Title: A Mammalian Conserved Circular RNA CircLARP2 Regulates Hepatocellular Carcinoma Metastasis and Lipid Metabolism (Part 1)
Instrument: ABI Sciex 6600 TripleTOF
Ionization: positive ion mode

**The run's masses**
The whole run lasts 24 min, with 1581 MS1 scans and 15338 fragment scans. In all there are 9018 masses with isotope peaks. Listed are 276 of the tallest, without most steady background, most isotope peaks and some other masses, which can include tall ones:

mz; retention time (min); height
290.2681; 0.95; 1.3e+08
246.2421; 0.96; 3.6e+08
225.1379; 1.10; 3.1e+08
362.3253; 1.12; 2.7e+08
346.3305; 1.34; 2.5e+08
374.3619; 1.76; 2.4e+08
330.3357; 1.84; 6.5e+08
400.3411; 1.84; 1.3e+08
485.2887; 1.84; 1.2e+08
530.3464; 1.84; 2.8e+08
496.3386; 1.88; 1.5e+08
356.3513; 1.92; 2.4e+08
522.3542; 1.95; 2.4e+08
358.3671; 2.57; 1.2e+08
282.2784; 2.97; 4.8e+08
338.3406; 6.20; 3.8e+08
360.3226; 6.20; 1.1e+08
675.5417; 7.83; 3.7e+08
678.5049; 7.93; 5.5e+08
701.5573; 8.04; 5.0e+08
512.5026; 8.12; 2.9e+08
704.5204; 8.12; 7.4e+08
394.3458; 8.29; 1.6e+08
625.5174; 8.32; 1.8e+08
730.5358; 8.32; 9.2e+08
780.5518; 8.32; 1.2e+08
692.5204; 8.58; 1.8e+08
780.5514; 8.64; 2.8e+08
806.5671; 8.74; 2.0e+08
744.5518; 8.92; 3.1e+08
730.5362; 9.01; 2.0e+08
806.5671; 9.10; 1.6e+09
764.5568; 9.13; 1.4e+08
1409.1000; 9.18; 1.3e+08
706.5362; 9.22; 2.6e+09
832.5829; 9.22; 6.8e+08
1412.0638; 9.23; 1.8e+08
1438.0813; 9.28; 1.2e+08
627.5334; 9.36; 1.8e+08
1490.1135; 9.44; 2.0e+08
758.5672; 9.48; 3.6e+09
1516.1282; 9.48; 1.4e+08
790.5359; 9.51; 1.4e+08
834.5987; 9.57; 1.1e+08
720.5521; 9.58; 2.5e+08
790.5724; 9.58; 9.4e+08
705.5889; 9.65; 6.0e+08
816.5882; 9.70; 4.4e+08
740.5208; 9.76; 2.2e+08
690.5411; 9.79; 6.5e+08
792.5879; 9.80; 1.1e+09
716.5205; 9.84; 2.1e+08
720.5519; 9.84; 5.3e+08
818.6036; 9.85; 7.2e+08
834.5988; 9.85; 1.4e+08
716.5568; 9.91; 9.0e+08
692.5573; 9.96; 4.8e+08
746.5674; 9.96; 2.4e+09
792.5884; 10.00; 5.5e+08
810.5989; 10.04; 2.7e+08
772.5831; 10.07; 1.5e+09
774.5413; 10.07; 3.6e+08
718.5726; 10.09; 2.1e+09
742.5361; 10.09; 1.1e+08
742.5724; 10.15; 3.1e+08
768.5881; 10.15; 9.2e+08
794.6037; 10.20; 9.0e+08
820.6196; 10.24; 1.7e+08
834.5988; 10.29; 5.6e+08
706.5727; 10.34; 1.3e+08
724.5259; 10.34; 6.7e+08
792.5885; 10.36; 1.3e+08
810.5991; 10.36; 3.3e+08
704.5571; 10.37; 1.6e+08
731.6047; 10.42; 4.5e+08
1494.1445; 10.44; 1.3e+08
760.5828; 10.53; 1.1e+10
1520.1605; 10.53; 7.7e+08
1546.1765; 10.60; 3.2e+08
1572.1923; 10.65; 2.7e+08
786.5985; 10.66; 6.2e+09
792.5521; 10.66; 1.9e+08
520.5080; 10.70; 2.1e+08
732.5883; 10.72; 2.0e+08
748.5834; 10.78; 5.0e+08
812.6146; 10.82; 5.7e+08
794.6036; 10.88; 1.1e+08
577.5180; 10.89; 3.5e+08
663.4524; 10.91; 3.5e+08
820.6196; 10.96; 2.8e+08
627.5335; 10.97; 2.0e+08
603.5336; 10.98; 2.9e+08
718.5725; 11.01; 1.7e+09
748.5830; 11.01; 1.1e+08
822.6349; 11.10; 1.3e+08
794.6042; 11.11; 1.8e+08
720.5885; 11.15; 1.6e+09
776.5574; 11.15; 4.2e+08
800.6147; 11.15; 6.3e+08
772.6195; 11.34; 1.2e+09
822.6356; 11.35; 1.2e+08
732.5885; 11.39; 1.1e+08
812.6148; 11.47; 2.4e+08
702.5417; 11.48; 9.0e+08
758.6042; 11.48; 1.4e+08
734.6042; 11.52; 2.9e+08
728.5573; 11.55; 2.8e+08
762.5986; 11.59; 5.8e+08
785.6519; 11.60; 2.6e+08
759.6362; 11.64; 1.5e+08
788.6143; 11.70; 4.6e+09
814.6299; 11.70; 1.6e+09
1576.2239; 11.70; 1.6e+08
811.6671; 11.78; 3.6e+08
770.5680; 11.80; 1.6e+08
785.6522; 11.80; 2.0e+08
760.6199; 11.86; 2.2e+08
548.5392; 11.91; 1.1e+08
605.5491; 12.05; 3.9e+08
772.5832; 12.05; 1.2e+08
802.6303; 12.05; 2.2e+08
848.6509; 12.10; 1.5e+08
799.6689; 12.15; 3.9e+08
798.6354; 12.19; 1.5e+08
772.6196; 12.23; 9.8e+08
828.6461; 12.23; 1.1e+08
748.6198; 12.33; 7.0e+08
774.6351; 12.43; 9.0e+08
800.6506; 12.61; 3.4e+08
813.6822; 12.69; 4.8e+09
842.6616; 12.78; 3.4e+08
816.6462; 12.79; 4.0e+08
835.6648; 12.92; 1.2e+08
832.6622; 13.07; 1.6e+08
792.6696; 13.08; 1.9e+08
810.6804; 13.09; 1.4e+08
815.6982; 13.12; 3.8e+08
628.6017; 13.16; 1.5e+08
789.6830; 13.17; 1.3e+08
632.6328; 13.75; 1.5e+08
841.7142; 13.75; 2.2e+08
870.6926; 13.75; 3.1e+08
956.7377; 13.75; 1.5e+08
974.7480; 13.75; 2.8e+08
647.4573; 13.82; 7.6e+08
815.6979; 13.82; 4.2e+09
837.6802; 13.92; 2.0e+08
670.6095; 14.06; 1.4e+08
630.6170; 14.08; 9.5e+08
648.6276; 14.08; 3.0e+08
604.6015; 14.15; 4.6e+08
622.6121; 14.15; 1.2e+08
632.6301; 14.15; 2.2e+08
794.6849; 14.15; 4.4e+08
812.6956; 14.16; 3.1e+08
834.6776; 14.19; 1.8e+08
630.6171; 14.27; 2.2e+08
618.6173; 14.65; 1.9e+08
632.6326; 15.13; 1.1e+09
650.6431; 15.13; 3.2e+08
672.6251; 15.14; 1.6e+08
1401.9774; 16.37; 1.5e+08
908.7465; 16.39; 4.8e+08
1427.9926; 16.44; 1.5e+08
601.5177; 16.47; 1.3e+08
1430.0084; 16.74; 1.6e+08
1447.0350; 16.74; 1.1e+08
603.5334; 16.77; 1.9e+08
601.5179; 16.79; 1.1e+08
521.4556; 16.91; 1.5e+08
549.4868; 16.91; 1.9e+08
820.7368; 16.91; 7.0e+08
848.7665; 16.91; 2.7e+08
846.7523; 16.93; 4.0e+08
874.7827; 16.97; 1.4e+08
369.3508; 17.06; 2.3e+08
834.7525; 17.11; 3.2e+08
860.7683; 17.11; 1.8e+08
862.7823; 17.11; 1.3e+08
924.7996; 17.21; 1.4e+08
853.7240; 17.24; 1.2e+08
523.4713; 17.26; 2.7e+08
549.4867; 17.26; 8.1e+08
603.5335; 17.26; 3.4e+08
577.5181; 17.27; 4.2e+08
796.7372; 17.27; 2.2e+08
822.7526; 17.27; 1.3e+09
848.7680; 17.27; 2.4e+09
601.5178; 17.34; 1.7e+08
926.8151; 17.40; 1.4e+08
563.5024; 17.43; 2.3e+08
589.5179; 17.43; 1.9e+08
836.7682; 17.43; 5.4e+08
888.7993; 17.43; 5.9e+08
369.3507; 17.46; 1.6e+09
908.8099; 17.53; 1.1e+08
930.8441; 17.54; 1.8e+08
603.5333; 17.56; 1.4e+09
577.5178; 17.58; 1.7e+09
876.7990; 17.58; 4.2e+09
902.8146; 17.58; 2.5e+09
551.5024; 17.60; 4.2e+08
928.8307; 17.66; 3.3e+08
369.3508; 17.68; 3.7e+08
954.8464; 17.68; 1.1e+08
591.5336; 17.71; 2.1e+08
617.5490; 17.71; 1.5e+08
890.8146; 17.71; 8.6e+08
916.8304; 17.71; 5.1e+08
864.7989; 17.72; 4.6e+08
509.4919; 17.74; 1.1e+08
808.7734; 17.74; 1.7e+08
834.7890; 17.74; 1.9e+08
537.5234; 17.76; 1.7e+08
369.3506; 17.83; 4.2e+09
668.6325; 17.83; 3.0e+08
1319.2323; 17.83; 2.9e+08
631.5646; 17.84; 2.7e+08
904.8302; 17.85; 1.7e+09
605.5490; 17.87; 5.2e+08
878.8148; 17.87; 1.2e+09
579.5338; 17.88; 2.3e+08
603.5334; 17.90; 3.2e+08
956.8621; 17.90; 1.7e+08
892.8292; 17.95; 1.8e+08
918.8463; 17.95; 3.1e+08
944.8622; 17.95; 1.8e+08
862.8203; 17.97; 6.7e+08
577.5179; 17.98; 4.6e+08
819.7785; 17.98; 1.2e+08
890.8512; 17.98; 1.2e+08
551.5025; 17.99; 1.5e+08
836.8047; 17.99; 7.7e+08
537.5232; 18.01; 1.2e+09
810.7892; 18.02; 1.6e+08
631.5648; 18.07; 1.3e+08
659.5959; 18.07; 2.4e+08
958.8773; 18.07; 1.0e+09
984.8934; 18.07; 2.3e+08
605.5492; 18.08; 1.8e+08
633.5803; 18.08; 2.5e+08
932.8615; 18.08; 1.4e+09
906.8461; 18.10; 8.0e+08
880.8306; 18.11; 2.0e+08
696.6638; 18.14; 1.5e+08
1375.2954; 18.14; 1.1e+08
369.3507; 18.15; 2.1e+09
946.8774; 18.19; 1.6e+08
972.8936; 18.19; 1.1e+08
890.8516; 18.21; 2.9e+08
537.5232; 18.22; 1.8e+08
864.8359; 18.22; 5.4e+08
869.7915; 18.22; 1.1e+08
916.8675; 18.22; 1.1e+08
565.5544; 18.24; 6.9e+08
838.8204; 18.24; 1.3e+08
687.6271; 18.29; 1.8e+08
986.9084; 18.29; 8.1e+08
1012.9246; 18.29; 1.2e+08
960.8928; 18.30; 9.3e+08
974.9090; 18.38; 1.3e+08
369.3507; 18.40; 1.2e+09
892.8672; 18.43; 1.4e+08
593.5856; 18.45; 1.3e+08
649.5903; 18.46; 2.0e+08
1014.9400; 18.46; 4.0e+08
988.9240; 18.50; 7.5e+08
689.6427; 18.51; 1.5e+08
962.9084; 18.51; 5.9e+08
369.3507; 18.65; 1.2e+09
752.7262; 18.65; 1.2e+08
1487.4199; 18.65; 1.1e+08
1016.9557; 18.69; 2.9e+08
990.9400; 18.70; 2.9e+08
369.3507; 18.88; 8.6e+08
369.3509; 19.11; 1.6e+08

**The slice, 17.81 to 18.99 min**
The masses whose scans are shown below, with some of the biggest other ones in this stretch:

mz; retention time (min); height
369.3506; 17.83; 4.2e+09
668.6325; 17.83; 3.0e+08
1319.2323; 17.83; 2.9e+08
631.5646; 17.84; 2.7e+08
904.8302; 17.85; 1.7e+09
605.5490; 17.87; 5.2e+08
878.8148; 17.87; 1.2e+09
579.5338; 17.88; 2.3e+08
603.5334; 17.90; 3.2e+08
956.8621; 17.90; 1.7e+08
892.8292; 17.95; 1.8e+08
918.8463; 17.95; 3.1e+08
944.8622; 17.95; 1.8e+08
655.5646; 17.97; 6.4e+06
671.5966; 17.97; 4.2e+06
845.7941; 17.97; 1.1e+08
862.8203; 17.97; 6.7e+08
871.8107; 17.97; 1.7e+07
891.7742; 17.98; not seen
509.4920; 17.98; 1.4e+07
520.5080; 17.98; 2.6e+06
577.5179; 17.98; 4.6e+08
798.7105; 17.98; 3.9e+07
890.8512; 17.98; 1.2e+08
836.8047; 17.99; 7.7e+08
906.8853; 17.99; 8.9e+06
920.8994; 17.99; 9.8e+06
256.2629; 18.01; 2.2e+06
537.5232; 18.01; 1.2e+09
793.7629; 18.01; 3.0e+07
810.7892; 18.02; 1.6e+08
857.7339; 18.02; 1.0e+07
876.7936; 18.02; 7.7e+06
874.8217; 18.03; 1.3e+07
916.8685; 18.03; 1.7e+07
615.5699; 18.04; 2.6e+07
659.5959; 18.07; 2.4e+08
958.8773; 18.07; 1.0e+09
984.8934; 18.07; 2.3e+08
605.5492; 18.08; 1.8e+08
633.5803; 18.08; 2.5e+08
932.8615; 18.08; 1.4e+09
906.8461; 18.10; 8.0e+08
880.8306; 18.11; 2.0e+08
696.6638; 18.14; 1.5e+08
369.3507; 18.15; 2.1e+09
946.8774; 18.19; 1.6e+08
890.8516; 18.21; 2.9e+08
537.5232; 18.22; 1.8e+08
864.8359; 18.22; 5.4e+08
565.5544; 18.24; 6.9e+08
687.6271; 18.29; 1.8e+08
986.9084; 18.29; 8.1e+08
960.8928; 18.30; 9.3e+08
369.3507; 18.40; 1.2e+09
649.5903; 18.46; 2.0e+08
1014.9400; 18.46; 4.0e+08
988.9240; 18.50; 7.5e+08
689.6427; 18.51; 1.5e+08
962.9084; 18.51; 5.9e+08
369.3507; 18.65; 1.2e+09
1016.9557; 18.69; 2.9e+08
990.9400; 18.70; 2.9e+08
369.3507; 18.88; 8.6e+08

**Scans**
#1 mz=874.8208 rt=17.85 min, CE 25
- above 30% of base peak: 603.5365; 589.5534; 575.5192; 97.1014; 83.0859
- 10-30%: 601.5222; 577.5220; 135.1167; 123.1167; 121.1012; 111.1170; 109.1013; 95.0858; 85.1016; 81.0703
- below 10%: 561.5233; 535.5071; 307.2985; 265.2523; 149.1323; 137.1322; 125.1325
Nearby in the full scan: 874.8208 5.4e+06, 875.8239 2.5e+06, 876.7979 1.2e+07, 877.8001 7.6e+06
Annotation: Tentative composition C56H108NO5+. A better scan would help confirm this. Confidence 0.71.
Annotated peaks: 81.0703 C6H9+; 83.0859 C6H11+; 85.1016 C6H13+; 95.0858 C7H11+; 97.1014 C7H13+; 109.1013 C8H13+; 111.1170 C8H15+; 121.1012 C9H13+; 123.1167 C9H15+; 125.1325 C9H17+; 135.1167 C10H15+; 137.1322 C10H17+; 149.1323 C11H17+; 265.2523 C18H33O+; 561.5233 C37H69O3+; 603.5365 C39H71O4+

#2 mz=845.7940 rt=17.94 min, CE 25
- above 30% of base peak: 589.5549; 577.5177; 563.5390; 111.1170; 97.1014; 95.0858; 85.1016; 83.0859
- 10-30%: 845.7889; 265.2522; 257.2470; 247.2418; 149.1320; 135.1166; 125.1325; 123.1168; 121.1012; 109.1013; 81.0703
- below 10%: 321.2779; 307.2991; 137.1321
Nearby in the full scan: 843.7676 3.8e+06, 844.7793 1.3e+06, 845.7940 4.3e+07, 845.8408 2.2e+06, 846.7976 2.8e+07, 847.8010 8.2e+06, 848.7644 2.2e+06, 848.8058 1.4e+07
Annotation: Likely formula C55H104O5 ([M+H]+, ion C55H105O5+). Confidence 0.80.
Annotated peaks: 81.0703 C6H9+; 83.0859 C6H11+; 85.1016 C6H13+; 95.0858 C7H11+; 97.1014 C7H13+; 109.1013 C8H13+; 111.1170 C8H15+; 121.1012 C9H13+; 123.1168 C9H15+; 125.1325 C9H17+; 135.1166 C10H15+; 137.1321 C10H17+; 149.1320 C11H17+; 247.2418 C18H31+; 257.2470 C16H33O2+; 265.2522 C18H33O+; 307.2991 C21H39O+; 563.5390 C37H71O3+; 577.5177 C37H69O4+; 589.5549 C39H73O3+; 845.7889 C55H105O5+ (precursor)

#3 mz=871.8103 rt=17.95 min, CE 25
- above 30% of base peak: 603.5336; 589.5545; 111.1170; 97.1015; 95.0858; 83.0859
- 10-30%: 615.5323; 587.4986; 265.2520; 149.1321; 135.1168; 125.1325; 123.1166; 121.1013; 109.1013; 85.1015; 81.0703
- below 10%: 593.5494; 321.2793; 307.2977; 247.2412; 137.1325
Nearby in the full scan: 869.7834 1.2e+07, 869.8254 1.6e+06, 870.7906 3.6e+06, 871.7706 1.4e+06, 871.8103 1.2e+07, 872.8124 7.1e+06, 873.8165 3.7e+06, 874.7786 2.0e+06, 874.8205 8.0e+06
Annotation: Tentative composition C57H107O5+. Another ion of the same compound would help confirm this. Confidence 0.68.
Annotated peaks: 81.0703 C6H9+; 83.0859 C6H11+; 85.1015 C6H13+; 95.0858 C7H11+; 97.1015 C7H13+; 109.1013 C8H13+; 111.1170 C8H15+; 121.1013 C9H13+; 123.1166 C9H15+; 125.1325 C9H17+; 135.1168 C10H15+; 137.1325 C10H17+; 149.1321 C11H17+; 265.2520 C18H33O+; 321.2793 C21H37O2+; 589.5545 C39H73O3+; 593.5494 C38H73O4+; 603.5336 C39H71O4+

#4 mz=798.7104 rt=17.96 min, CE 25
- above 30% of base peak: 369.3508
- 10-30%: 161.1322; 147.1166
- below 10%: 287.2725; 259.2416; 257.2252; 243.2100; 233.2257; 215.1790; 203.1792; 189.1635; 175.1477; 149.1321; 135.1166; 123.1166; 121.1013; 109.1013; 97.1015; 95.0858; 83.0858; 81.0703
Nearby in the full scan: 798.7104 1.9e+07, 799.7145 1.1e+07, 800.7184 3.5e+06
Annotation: Probably CE 28:6, C55H88O2, as [M+NH4]+. Confidence 0.80.
Annotated peaks: 95.0858 C7H11+; 109.1013 C8H13+; 121.1013 C9H13+; 135.1166 C10H15+; 147.1166 C11H15+; 149.1321 C11H17+; 161.1322 C12H17+; 175.1477 C13H19+; 189.1635 C14H21+; 203.1792 C15H23+; 215.1790 C16H23+; 243.2100 C18H27+; 259.2416 C19H31+; 369.3508 C27H45+

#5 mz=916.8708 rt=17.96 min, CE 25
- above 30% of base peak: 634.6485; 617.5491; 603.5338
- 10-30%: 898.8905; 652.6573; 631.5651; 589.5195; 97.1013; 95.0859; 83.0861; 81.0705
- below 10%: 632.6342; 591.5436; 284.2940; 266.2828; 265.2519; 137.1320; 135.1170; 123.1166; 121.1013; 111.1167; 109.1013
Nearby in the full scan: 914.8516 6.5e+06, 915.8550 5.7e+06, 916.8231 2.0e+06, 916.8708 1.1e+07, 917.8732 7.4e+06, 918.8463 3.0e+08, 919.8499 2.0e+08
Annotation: Small ions: 135.1170 C10H15+, 121.1013 C9H13+, 111.1167 C8H15+, 109.1013 C8H13+, 97.1013 C7H13+, 95.0859 C7H11+, 83.0861 C6H11+, 81.0705 C6H9+. Formula: undetermined. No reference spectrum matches.

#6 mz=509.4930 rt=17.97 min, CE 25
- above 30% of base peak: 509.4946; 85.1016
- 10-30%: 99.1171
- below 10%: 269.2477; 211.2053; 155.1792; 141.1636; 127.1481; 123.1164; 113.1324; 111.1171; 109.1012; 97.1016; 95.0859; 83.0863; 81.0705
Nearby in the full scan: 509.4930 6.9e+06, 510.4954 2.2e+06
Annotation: Tentative composition C33H65O3+.
Annotated peaks: 81.0705 C6H9+; 83.0863 C6H11+; 85.1016 C6H13+; 95.0859 C7H11+; 97.1016 C7H13+; 99.1171 C7H15+; 109.1012 C8H13+; 111.1171 C8H15+; 113.1324 C8H17+; 123.1164 C9H15+; 127.1481 C9H19+; 141.1636 C10H21+; 211.2053 C14H27O+; 269.2477 C17H33O2+; 509.4946 C33H65O3+ (precursor)

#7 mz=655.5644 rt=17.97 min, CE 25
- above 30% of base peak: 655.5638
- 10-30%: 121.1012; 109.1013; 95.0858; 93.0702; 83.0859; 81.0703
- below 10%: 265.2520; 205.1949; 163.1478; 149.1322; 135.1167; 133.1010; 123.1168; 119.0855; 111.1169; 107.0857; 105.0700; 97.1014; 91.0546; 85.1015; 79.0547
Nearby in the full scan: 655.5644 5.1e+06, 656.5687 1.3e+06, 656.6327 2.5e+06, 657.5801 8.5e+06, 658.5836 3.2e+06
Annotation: Tentative composition C43H75O4+. Confidence 0.87.
Annotated peaks: 79.0547 C6H7+; 81.0703 C6H9+; 83.0859 C6H11+; 85.1015 C6H13+; 91.0546 C7H7+; 93.0702 C7H9+; 95.0858 C7H11+; 97.1014 C7H13+; 105.0700 C8H9+; 107.0857 C8H11+; 109.1013 C8H13+; 111.1169 C8H15+; 119.0855 C9H11+; 121.1012 C9H13+; 123.1168 C9H15+; 133.1010 C10H13+; 135.1167 C10H15+; 149.1322 C11H17+; 163.1478 C12H19+; 205.1949 C15H25+; 265.2520 C18H33O+; 655.5638 C43H75O4+ (precursor)

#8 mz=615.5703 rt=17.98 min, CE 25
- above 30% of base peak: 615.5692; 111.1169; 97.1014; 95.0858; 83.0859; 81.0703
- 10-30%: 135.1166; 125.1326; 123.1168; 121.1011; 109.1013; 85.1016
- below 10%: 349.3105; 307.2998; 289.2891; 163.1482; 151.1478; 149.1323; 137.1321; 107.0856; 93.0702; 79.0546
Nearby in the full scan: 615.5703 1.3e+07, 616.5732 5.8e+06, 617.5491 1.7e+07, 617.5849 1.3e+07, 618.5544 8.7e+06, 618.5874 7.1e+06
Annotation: Tentative composition C41H75O3+. Confidence 0.71.
Annotated peaks: 79.0546 C6H7+; 81.0703 C6H9+; 83.0859 C6H11+; 85.1016 C6H13+; 93.0702 C7H9+; 95.0858 C7H11+; 97.1014 C7H13+; 107.0856 C8H11+; 109.1013 C8H13+; 111.1169 C8H15+; 121.1011 C9H13+; 123.1168 C9H15+; 125.1326 C9H17+; 135.1166 C10H15+; 137.1321 C10H17+; 149.1323 C11H17+; 151.1478 C11H19+; 307.2998 C21H39O+; 615.5692 C41H75O3+ (precursor)

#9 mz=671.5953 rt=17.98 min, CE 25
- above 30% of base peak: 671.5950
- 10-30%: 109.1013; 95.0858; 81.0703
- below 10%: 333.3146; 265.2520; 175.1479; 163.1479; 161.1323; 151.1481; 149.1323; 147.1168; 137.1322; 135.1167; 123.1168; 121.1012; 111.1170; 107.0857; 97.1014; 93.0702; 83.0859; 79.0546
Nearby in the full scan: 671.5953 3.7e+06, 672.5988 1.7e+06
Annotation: Tentative composition C44H79O4+. Confidence 0.69.
Annotated peaks: 79.0546 C6H7+; 81.0703 C6H9+; 83.0859 C6H11+; 93.0702 C7H9+; 95.0858 C7H11+; 97.1014 C7H13+; 107.0857 C8H11+; 109.1013 C8H13+; 111.1170 C8H15+; 121.1012 C9H13+; 123.1168 C9H15+; 135.1167 C10H15+; 137.1322 C10H17+; 147.1168 C11H15+; 149.1323 C11H17+; 151.1481 C11H19+; 161.1323 C12H17+; 163.1479 C12H19+; 175.1479 C13H19+; 265.2520 C18H33O+; 333.3146 C23H41O+; 671.5950 C44H79O4+ (precursor)

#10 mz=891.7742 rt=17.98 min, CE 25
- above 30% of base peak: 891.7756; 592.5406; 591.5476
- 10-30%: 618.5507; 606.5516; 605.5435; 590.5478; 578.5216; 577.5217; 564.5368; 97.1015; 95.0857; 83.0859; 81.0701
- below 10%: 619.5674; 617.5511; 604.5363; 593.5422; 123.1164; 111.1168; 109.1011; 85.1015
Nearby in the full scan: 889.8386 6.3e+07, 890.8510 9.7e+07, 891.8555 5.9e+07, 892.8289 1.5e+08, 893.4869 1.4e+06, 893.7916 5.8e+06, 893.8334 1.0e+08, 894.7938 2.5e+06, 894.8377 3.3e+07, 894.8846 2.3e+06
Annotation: Tentative composition C57H104NaO5+. Confidence 0.68.
Annotated peaks: 81.0701 C6H9+; 83.0859 C6H11+; 85.1015 C6H13+; 95.0857 C7H11+; 97.1015 C7H13+; 109.1011 C8H13+; 111.1168 C8H15+; 123.1164 C9H15+; 577.5217 C37H69O4+; 591.5476 C40H72NaO+; 617.5511 C40H73O4+; 619.5674 C40H75O4+; 891.7756 C57H104NaO5+ (precursor)

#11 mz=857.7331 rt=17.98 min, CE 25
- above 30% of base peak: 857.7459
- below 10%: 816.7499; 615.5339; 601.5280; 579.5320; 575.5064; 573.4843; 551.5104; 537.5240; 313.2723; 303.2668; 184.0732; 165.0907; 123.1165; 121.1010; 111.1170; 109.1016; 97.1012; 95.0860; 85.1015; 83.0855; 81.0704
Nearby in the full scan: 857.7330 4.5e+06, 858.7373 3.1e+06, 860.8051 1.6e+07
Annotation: Small ions: 123.1165 C9H15+, 121.1010 C9H13+, 111.1170 C8H15+, 109.1016 C8H13+, 97.1012 C7H13+, 95.0860 C7H11+, 85.1015 C6H13+, 83.0855 C6H11+, 81.0704 C6H9+. Formula: undetermined. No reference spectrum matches.

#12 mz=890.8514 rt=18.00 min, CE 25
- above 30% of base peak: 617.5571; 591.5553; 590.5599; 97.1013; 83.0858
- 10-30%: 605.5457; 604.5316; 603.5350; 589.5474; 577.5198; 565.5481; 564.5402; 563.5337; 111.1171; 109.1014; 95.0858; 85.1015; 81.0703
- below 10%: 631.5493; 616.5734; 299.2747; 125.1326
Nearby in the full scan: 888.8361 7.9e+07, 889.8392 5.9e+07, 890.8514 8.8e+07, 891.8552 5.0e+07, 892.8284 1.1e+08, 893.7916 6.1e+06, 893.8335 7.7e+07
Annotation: Tentative composition C57H112NO5+.

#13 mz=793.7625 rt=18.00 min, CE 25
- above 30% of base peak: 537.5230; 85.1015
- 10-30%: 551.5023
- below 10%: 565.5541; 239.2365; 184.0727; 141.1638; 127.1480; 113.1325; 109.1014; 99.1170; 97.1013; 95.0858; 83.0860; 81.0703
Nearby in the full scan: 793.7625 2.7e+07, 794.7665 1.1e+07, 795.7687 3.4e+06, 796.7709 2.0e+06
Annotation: Tentative composition C51H101O5+.
Annotated peaks: 85.1015 C6H13+; 95.0858 C7H11+; 99.1170 C7H15+; 113.1325 C8H17+; 239.2365 C16H31O+; 537.5230 C35H69O3+; 551.5023 C35H67O4+; 565.5541 C37H73O3+

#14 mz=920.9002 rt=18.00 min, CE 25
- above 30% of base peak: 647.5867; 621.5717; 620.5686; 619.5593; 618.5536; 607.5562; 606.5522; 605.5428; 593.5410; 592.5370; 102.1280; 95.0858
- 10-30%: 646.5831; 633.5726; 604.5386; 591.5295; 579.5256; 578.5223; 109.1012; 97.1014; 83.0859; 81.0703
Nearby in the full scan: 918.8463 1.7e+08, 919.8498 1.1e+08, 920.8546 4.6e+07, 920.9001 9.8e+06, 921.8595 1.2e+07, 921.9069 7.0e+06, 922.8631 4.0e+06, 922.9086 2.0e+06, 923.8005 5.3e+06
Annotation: Small ions: 109.1012 C8H13+, 102.1280 C6H16N+, 97.1014 C7H13+, 95.0858 C7H11+, 83.0859 C6H11+, 81.0703 C6H9+. Formula: undetermined. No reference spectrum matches. The spectrum may be mixed.

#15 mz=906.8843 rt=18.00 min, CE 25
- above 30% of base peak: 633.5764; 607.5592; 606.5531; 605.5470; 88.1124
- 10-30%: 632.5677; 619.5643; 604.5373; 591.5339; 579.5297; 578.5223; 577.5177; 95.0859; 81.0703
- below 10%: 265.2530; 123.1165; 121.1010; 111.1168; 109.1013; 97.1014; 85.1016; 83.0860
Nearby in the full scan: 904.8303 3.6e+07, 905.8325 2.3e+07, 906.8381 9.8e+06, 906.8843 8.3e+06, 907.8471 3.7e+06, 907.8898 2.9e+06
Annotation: Small ions: 123.1165 C9H15+, 109.1013 C8H13+, 97.1014 C7H13+, 95.0859 C7H11+, 88.1124 C5H14N+, 83.0860 C6H11+, 81.0703 C6H9+. Formula: undetermined. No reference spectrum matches. The spectrum may be mixed.

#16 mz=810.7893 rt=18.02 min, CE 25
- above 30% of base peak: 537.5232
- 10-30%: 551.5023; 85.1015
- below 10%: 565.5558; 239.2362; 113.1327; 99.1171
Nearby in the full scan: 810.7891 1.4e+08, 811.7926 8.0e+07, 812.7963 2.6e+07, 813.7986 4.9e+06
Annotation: [M+NH4]+ of TG O-48:0, C51H100O5; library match, given at the level the spectrum supports. Belongs to ether triacylglycerol.
Annotated peaks: 85.1015 C6H13+; 99.1171 C7H15+; 113.1327 C8H17+; 239.2362 C16H31O+; 537.5232 C35H69O3+; 565.5558 C37H73O3+

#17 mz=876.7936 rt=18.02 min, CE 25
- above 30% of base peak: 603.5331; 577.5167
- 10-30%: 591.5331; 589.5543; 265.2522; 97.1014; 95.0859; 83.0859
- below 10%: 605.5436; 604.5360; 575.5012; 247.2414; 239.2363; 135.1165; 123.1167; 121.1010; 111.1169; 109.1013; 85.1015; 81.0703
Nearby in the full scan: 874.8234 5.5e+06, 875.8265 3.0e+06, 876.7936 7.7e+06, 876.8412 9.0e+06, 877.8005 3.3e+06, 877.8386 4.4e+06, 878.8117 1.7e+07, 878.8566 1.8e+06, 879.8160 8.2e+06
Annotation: Small ions: 111.1169 C8H15+, 109.1013 C8H13+, 97.1014 C7H13+, 95.0859 C7H11+, 85.1015 C6H13+, 83.0859 C6H11+, 81.0703 C6H9+. Formula: undetermined. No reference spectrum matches. The spectrum may be mixed.

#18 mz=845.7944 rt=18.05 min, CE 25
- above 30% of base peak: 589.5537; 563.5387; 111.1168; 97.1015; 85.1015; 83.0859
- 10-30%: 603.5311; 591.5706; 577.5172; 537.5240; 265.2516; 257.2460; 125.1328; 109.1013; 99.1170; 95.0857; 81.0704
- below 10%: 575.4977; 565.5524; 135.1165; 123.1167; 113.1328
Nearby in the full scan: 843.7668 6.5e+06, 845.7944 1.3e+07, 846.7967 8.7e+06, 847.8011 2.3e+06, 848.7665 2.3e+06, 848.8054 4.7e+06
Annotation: Likely formula C55H104O5 ([M+H]+, ion C55H105O5+). Confidence 0.80.
Annotated peaks: 81.0704 C6H9+; 83.0859 C6H11+; 85.1015 C6H13+; 95.0857 C7H11+; 97.1015 C7H13+; 99.1170 C7H15+; 109.1013 C8H13+; 111.1168 C8H15+; 113.1328 C8H17+; 123.1167 C9H15+; 125.1328 C9H17+; 135.1165 C10H15+; 537.5240 C35H69O3+; 563.5387 C37H71O3+; 591.5706 C39H75O3+

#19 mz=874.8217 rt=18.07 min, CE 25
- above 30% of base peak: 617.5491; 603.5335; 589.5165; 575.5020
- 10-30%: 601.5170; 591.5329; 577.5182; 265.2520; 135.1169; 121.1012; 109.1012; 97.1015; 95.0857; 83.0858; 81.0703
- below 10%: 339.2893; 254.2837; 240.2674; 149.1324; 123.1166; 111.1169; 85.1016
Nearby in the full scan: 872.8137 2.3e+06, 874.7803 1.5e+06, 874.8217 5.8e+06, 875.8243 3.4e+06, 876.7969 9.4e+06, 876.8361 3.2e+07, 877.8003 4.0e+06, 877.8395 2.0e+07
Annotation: Tentative composition C56H108NO5+.
Annotated peaks: 81.0703 C6H9+; 83.0858 C6H11+; 85.1016 C6H13+; 95.0857 C7H11+; 97.1015 C7H13+; 109.1012 C8H13+; 111.1169 C8H15+; 121.1012 C9H13+; 123.1166 C9H15+; 135.1169 C10H15+; 149.1324 C11H17+; 254.2837 C17H36N+; 265.2520 C18H33O+; 339.2893 C21H39O3+; 575.5020 C37H67O4+; 577.5182 C37H69O4+; 603.5335 C39H71O4+; 617.5491 C40H73O4+

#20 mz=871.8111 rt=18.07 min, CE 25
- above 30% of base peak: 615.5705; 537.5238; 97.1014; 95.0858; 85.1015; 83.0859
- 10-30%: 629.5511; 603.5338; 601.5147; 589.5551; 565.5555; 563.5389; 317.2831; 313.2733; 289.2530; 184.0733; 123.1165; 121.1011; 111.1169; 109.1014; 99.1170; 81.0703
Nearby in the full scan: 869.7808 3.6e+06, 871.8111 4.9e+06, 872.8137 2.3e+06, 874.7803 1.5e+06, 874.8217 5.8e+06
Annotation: Likely formula C57H106O5 ([M+H]+, ion C57H107O5+). Confidence 0.92. Class: Glycerolipids.
Annotated peaks: 81.0703 C6H9+; 83.0859 C6H11+; 85.1015 C6H13+; 95.0858 C7H11+; 97.1014 C7H13+; 99.1170 C7H15+; 109.1014 C8H13+; 111.1169 C8H15+; 121.1011 C9H13+; 123.1165 C9H15+; 289.2530 C20H33O+; 313.2733 C19H37O3+; 537.5238 C35H69O3+; 563.5389 C37H71O3+; 565.5555 C37H73O3+; 589.5551 C39H73O3+; 603.5338 C39H71O4+; 615.5705 C41H75O3+; 629.5511 C41H73O4+

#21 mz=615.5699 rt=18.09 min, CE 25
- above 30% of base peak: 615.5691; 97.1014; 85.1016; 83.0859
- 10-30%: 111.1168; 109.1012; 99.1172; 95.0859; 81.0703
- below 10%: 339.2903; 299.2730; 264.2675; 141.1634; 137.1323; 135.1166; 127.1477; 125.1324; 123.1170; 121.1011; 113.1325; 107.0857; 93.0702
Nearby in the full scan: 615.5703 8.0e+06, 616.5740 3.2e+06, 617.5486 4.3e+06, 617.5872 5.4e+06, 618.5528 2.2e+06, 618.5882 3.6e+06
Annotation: Tentative composition C41H75O3+. Confidence 0.71.
Annotated peaks: 81.0703 C6H9+; 83.0859 C6H11+; 85.1016 C6H13+; 93.0702 C7H9+; 95.0859 C7H11+; 97.1014 C7H13+; 99.1172 C7H15+; 109.1012 C8H13+; 111.1168 C8H15+; 113.1325 C8H17+; 121.1011 C9H13+; 123.1170 C9H15+; 125.1324 C9H17+; 127.1477 C9H19+; 135.1166 C10H15+; 141.1634 C10H21+; 339.2903 C21H39O3+; 615.5691 C41H75O3+ (precursor)

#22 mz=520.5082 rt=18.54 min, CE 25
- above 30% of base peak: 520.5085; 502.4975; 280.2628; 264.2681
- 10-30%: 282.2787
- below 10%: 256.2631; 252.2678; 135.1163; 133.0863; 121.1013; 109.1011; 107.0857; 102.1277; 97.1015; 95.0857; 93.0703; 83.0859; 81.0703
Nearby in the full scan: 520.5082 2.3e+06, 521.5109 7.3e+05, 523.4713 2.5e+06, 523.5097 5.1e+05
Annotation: Cer 18:1;O2/16:0, C34H67NO3, [M+H-H2O]+; ceramide by its class-specific fragments.
Annotated peaks: 81.0703 C6H9+; 83.0859 C6H11+; 95.0857 C7H11+; 97.1015 C7H13+; 121.1013 C9H13+; 135.1163 C10H15+; 256.2631 C16H34NO+; 264.2681 C18H34N+; 280.2628 C18H34NO+; 282.2787 C18H36NO+; 502.4975 C34H64NO+ (H2O lost); 520.5085 C34H66NO2+ (precursor)

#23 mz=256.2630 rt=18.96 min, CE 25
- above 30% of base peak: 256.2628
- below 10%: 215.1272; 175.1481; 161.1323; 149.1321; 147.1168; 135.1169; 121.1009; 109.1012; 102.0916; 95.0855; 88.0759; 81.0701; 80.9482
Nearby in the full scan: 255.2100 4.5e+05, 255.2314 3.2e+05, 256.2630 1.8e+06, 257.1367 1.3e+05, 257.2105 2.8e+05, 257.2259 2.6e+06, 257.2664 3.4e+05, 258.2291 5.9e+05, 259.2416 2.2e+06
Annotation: Ion formula C16H34NO+; adduct and structure open. Confidence 0.99. Class: Fatty Acyls. May be an in-source fragment.
Annotated peaks: 81.0701 C6H9+; 88.0759 C4H10NO+; 95.0855 C7H11+; 102.0916 C5H12NO+; 109.1012 C8H13+; 121.1009 C9H13+; 135.1169 C10H15+; 256.2628 C16H34NO+ (precursor)

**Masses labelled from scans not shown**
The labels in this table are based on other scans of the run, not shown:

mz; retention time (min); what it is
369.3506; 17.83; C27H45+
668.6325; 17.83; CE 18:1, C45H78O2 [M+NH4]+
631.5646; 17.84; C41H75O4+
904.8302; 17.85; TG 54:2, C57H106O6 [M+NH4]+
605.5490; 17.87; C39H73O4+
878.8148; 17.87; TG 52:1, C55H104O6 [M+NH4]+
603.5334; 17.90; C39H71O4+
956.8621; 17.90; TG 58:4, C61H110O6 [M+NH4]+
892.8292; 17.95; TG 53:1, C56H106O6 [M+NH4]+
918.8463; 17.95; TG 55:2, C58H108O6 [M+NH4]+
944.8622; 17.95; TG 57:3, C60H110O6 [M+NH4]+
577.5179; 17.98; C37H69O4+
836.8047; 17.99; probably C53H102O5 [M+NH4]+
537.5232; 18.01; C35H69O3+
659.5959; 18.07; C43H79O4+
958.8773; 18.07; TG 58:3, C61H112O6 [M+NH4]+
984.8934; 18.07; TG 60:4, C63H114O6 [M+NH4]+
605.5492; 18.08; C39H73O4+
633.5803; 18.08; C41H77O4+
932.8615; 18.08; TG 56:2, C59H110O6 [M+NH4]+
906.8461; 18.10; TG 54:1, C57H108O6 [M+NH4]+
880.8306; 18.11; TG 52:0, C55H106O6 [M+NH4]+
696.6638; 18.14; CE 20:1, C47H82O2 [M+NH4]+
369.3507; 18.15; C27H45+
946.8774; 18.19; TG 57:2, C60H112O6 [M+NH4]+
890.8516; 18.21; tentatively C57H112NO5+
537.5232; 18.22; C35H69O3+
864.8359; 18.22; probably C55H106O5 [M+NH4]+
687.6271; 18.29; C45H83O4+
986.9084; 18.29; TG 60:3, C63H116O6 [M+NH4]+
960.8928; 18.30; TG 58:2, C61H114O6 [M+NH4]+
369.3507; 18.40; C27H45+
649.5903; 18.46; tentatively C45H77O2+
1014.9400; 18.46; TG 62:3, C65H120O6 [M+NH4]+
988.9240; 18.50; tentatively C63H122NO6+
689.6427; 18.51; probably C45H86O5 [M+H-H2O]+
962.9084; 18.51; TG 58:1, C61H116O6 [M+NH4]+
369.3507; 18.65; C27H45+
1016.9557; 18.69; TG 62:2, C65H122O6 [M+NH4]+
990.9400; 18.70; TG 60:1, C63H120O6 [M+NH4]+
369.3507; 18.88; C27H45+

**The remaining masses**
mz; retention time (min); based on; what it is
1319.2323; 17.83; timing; probably [2M+NH4]+ of the molecule that gives 668.6325 (CE 18:1)
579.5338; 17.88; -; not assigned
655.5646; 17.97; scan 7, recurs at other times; tentatively C43H75O4+ (perhaps background, or a peak's tail)
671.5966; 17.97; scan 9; tentatively C44H79O4+
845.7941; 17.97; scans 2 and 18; probably C55H104O5 [M+H]+
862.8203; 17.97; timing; probably [M+NH4]+ of the molecule that gives 845.7941 (C55H104O5)
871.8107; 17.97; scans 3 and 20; probably C57H106O5 [M+H]+
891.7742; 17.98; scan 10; tentatively C57H104NaO5+ (not in the survey scan, so doubtful)
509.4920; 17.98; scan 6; tentatively C33H65O3+
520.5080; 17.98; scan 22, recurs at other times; Cer 18:1;O2/16:0, C34H67NO3 [M+H-H2O]+ (perhaps background, or a peak's tail)
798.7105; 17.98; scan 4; likely CE 28:6, C55H88O2 [M+NH4]+
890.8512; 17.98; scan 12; tentatively C57H112NO5+
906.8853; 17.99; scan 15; not assigned
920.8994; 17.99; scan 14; not assigned
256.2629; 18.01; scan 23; C16H34NO+
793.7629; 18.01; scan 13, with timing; probably [M+H]+ of the molecule that gives 810.7892 (putatively TG O-48:0)
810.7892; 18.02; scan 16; putatively TG O-48:0, C51H100O5 [M+NH4]+
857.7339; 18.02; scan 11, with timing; probably [M+K]+ of the molecule that gives 836.8047 (C53H102O5)
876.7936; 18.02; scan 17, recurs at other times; not assigned (perhaps background, or a peak's tail)
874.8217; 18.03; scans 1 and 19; tentatively C56H108NO5+
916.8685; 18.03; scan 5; not assigned
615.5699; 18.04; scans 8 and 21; tentatively C41H75O3+
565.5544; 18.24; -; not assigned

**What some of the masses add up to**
- At 17.83 min, 2 masses probably come from one molecule, CE 18:1 (C45H78O2): 668.6325 [M+NH4]+ and 1319.2323 [2M+NH4]+.
- At 17.97 min, 2 masses probably come from one molecule, C55H104O5: 845.7941 [M+H]+ and 862.8203 [M+NH4]+.
- At 17.99 min, 2 masses probably come from one molecule, C53H102O5: 836.8047 [M+NH4]+ and 857.7339 [M+K]+.
- At 18.02 min, 2 masses probably come from one molecule, putatively TG O-48:0 (C51H100O5): 810.7892 [M+NH4]+ and 793.7629 [M+H]+.